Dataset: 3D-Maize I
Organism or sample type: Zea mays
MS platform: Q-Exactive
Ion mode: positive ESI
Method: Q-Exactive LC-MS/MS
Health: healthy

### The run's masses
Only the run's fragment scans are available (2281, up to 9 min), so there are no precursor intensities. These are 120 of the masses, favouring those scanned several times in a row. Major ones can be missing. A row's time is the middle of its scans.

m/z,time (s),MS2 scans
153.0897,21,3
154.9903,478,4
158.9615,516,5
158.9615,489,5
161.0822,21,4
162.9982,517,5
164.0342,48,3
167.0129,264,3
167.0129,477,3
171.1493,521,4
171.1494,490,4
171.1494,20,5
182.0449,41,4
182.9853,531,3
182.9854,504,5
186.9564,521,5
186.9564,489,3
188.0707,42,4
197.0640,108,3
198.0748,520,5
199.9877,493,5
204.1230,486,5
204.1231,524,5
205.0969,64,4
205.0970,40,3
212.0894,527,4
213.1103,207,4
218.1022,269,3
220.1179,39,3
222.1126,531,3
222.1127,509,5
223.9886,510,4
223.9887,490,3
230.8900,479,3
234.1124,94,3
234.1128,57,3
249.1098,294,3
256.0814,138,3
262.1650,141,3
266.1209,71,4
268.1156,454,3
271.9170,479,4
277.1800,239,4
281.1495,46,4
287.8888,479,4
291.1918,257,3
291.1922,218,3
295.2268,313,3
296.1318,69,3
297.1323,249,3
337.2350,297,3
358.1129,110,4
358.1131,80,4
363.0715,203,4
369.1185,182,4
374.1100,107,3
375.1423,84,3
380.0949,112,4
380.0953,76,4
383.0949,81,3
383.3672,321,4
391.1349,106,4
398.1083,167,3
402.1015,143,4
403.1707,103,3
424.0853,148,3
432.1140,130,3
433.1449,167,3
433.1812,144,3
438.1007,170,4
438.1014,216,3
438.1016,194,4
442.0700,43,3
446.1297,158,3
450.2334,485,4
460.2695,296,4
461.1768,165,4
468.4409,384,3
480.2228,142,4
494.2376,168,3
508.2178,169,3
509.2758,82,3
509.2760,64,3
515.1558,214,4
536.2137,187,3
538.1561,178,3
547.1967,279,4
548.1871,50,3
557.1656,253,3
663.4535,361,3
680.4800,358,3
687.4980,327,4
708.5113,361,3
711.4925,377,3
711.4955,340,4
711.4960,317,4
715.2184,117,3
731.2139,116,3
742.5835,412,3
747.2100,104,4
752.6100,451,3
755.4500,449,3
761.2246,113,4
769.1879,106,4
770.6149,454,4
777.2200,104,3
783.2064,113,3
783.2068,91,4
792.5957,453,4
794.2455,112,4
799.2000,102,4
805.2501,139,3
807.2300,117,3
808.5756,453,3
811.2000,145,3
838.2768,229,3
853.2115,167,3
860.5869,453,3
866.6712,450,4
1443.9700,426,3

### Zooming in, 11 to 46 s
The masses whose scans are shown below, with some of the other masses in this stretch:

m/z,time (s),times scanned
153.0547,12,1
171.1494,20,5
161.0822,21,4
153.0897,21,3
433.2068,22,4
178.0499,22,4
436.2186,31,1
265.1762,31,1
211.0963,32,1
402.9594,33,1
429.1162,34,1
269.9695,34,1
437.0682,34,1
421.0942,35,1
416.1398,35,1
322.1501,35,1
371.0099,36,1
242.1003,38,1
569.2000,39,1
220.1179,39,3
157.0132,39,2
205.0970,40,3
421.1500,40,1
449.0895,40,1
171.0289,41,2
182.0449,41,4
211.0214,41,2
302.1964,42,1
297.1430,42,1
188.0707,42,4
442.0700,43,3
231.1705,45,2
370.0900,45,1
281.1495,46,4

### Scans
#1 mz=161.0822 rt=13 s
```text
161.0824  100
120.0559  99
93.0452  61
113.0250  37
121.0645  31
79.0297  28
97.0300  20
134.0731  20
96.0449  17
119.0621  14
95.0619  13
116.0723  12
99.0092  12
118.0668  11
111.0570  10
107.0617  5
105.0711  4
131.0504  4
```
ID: Composition C8H9N4+; not identified further. This scan alone may not settle the call. (p = 0.98).
Fragment ions:
- 161.0824 C8H9N4+ (precursor)
- 121.0645 C6H7N3+•
- 120.0559 C6H6N3+ (loss of C2H3N)
- 93.0452 C5H5N2+ (loss of C3H4N2)
- 79.0297 C4H3N2+ (loss of C4H6N2)

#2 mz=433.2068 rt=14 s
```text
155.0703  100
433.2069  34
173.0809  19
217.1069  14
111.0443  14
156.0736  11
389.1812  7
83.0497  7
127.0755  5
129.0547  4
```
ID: Tentatively 1,4,7,14,17,20-hexaoxacyclohexacosane-8,13,21,26-tetrone, O=C1CCCCC(=O)OCCOCCOC(=O)CCCCC(=O)OCCOCCO1 (C20H32O10, [M+H]+). (p = 0.67). Class: Carboxylic acids and derivatives.
Fragment ions:
- 433.2069 C20H33O10+ (precursor)
- 389.1812 C18H29O9+ (loss of C2H4O)
- 217.1069 C10H17O5+
- 173.0809 C8H13O4+
- 155.0703 C8H11O3+
- 129.0547 C6H9O3+
- 127.0755 C7H11O2+
- 111.0443 C6H7O2+
- 83.0497 C5H7O+
Possible structures for C20H32O10 [M+H]+ (probability):
- 0.67 1,4,7,14,17,20-hexaoxacyclohexacosane-8,13,21,26-tetrone, O=C1CCCCC(=O)OCCOCCOC(=O)CCCCC(=O)OCCOCCO1
- 0.33 something else

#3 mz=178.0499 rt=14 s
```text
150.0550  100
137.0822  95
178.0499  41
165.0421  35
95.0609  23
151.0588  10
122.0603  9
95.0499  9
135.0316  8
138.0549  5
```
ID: Tentative composition C9H8NO3+. (p = 0.89).
Fragment ions:
- 178.0499 C9H8NO3+ (precursor)
- 165.0421 C8H7NO3+•
- 150.0550 C8H8NO2+ (loss of CO)
- 122.0603 C7H8NO+ (loss of C2O2)
- 95.0499 C6H7O+ (loss of C3HNO2)
Possible structures (probability):
- 0.09 5-Methoxyisatin, COc1ccc2c(c1)C(=O)C(=O)N2 as [M+H]+
- 0.09 2-Hydroxy-7-methoxy-2H-1,4-benzoxazin-3(4H)-one, COc1ccc2c(c1)OC(O)C(=O)N2 as [M+H-H2O]+
- 0.82 something else

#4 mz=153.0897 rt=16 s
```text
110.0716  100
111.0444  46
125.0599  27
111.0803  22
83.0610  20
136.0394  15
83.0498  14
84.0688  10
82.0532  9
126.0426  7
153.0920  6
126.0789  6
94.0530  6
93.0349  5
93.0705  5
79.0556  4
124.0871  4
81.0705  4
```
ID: Tentative composition C9H13O2+.

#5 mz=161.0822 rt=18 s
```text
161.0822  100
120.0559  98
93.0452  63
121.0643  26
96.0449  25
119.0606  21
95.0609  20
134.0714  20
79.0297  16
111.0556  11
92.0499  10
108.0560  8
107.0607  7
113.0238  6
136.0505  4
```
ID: Composition C8H9N4+; not identified further. (p = 1.00).
Fragment ions:
- 161.0822 C8H9N4+ (precursor)
- 134.0714 C7H8N3+ (loss of HCN)
- 121.0643 C6H7N3+•
- 120.0559 C6H6N3+ (loss of C2H3N)
- 119.0606 C7H7N2+ (loss of CH2N2)
- 108.0560 C5H6N3+ (loss of C3H3N)
- 107.0607 C6H7N2+ (loss of C2H2N2)
- 95.0609 C5H7N2+ (loss of C3H2N2)
- 93.0452 C5H5N2+ (loss of C3H4N2)
- 92.0499 C6H6N+ (loss of C2H3N3)
- 79.0297 C4H3N2+ (loss of C4H6N2)

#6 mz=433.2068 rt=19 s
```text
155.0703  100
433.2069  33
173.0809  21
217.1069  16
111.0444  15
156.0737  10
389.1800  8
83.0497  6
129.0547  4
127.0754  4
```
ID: Tentatively 1,4,7,14,17,20-hexaoxacyclohexacosane-8,13,21,26-tetrone, O=C1CCCCC(=O)OCCOCCOC(=O)CCCCC(=O)OCCOCCO1 (C20H32O10, [M+H]+). (p = 0.67). Class: Carboxylic acids and derivatives.
Fragment ions:
- 433.2069 C20H33O10+ (precursor)
- 389.1800 C18H29O9+ (loss of C2H4O)
- 217.1069 C10H17O5+
- 173.0809 C8H13O4+
- 155.0703 C8H11O3+
- 129.0547 C6H9O3+
- 127.0754 C7H11O2+
- 111.0444 C6H7O2+
- 83.0497 C5H7O+
Possible structures for C20H32O10 [M+H]+ (probability):
- 0.67 1,4,7,14,17,20-hexaoxacyclohexacosane-8,13,21,26-tetrone, O=C1CCCCC(=O)OCCOCCOC(=O)CCCCC(=O)OCCOCCO1
- 0.33 something else

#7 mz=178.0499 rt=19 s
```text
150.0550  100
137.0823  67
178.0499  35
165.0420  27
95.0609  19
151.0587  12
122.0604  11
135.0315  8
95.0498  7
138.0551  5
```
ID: Tentative composition C9H8NO3+. (p = 0.89).
Fragment ions:
- 178.0499 C9H8NO3+ (precursor)
- 165.0420 C8H7NO3+•
- 150.0550 C8H8NO2+ (loss of CO)
- 122.0604 C7H8NO+ (loss of C2O2)
- 95.0498 C6H7O+ (loss of C3HNO2)
Possible structures (probability):
- 0.09 5-Methoxyisatin, COc1ccc2c(c1)C(=O)C(=O)N2 as [M+H]+
- 0.09 2-Hydroxy-7-methoxy-2H-1,4-benzoxazin-3(4H)-one, COc1ccc2c(c1)OC(O)C(=O)N2 as [M+H-H2O]+
- 0.82 something else

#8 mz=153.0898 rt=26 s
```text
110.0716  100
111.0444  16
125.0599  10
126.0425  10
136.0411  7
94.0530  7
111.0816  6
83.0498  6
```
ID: Ion C9H13O2+, likely [M+H]+ of C9H12O2; structure open.

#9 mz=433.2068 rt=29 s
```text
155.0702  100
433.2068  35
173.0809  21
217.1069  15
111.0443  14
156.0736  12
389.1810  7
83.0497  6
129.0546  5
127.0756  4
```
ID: Tentatively 1,4,7,14,17,20-hexaoxacyclohexacosane-8,13,21,26-tetrone, O=C1CCCCC(=O)OCCOCCOC(=O)CCCCC(=O)OCCOCCO1 (C20H32O10, [M+H]+). (p = 0.67). Class: Carboxylic acids and derivatives.
Fragment ions:
- 433.2068 C20H33O10+ (precursor)
- 389.1810 C18H29O9+ (loss of C2H4O)
- 217.1069 C10H17O5+
- 173.0809 C8H13O4+
- 155.0702 C8H11O3+
- 129.0546 C6H9O3+
- 127.0756 C7H11O2+
- 111.0443 C6H7O2+
- 83.0497 C5H7O+
Possible structures for C20H32O10 [M+H]+ (probability):
- 0.67 1,4,7,14,17,20-hexaoxacyclohexacosane-8,13,21,26-tetrone, O=C1CCCCC(=O)OCCOCCOC(=O)CCCCC(=O)OCCOCCO1
- 0.33 something else

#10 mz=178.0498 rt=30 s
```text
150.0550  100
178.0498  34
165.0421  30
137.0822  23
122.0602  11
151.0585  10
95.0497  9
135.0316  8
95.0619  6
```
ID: Tentative composition C9H8NO3+. (p = 0.89).
Fragment ions:
- 178.0498 C9H8NO3+ (precursor)
- 165.0421 C8H7NO3+•
- 150.0550 C8H8NO2+ (loss of CO)
- 122.0602 C7H8NO+ (loss of C2O2)
- 95.0497 C6H7O+ (loss of C3HNO2)
Possible structures (probability):
- 0.09 5-Methoxyisatin, COc1ccc2c(c1)C(=O)C(=O)N2 as [M+H]+
- 0.09 2-Hydroxy-7-methoxy-2H-1,4-benzoxazin-3(4H)-one, COc1ccc2c(c1)OC(O)C(=O)N2 as [M+H-H2O]+
- 0.82 something else

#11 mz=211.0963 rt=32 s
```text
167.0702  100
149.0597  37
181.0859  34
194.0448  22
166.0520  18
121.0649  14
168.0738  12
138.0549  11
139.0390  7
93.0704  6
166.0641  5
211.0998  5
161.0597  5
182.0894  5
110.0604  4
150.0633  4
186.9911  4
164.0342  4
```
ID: Composition C11H15O4+; not identified further. (p = 0.99).
Fragment ions:
- 181.0859 C10H13O3+ (loss of CH2O)
- 167.0702 C9H11O3+ (loss of C2H4O)
- 161.0597 C10H9O2+
- 149.0597 C9H9O2+ (loss of C2H6O2)
- 139.0390 C7H7O3+ (loss of C4H8O)
- 121.0649 C8H9O+ (loss of C3H6O3)
- 93.0704 C7H9+

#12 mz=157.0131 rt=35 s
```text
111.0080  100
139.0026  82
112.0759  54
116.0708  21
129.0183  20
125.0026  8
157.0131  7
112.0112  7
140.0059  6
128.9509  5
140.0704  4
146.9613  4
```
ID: Composition C6H5O5+; not identified further. (p = 1.00).
Fragment ions:
- 157.0131 C6H5O5+ (precursor)
- 129.0183 C5H5O4+ (loss of CO)
- 111.0080 C5H3O3+ (loss of CH2O2)

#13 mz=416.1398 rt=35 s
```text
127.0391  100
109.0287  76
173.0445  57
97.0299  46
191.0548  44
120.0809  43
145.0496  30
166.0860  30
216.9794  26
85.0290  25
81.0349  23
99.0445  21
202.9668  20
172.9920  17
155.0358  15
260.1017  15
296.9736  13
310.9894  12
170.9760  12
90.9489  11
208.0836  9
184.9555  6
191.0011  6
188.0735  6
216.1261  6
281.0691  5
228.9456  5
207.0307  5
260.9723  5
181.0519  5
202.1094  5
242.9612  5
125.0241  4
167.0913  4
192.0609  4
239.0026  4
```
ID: Composition C14H26NO13+; not identified further. (p = 0.95). Class: Organooxygen compounds.
Fragment ions:
- 191.0548 C7H11O6+
- 173.0445 C7H9O5+
- 166.0860 C9H12NO2+
- 145.0496 C6H9O4+
- 127.0391 C6H7O3+
- 125.0241 C6H5O3+
- 109.0287 C6H5O2+
- 99.0445 C5H7O2+
- 85.0290 C4H5O2+

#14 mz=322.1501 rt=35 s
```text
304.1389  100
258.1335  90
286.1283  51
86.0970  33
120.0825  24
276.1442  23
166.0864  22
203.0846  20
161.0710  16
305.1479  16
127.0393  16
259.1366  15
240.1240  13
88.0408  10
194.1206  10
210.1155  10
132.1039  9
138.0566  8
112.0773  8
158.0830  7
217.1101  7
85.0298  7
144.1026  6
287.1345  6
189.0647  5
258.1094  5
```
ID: Ion C13H24NO8+, likely [M+H]+ of C13H23NO8; structure open. (p = 0.99). Class: Carboxylic acids and derivatives.
Fragment ions:
- 304.1389 C13H22NO7+ (loss of H2O)
- 286.1283 C13H20NO6+ (loss of 2 H2O)
- 276.1442 C12H22NO6+ (loss of CH2O2)
- 258.1335 C12H20NO5+ (loss of CH2O2 + H2O)
- 240.1240 C12H18NO4+
- 166.0864 C9H12NO2+
- 144.1026 C7H14NO2+
- 127.0393 C6H7O3+
- 86.0970 C5H12N+

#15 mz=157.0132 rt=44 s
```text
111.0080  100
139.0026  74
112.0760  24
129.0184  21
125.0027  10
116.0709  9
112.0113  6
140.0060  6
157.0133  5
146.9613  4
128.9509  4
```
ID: Composition C6H5O5+; not identified further. This scan alone may not settle the call. (p = 0.98).
Fragment ions:
- 157.0133 C6H5O5+ (precursor)
- 129.0184 C5H5O4+ (loss of CO)
- 111.0080 C5H3O3+ (loss of CH2O2)

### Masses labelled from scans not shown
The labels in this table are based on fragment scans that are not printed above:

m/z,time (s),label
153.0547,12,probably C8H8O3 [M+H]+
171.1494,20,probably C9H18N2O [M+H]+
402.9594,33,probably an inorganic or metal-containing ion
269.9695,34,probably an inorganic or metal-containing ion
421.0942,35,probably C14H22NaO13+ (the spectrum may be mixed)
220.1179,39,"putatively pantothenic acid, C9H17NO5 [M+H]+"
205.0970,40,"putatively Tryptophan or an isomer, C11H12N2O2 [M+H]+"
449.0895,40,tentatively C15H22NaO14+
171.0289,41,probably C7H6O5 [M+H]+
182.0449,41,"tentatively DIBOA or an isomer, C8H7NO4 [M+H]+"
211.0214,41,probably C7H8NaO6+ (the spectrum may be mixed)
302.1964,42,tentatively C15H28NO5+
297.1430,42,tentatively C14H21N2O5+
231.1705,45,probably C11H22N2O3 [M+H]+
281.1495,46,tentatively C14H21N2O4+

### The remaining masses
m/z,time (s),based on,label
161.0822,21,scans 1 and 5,probably C8H9N4+
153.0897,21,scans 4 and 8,probably C9H12O2 [M+H]+
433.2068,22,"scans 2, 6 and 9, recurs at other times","tentatively 1,4,7,14,17,20-hexaoxacyclohexacosane-8,13,21,26-tetrone, C20H32O10 [M+H]+, usually a lab contaminant (perhaps background, or a peak's tail)"
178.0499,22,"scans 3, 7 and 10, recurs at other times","tentatively C9H8NO3+ (perhaps background, or a peak's tail)"
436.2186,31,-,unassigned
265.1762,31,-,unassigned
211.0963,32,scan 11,C11H15O4+
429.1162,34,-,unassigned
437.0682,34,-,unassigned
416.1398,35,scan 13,C14H26NO13+
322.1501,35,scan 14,probably C13H23NO8 [M+H]+
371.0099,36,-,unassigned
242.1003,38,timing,probably [M+Na]+ of the molecule that gives 220.1179 (putatively pantothenic acid)
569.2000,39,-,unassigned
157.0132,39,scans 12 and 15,C6H5O5+
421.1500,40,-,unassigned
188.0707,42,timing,probably [M+H-NH3]+ of the molecule that gives 205.0970 (putatively Tryptophan or an isomer)
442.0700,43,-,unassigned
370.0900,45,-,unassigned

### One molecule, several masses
- At 39 s, 2 masses probably come from one molecule, putatively pantothenic acid (C9H17NO5): 220.1179 [M+H]+ and 242.1003 [M+Na]+.
- At 40 s, 2 masses probably come from one molecule, putatively Tryptophan or an isomer (C11H12N2O2): 205.0970 [M+H]+ and 188.0707 [M+H-NH3]+.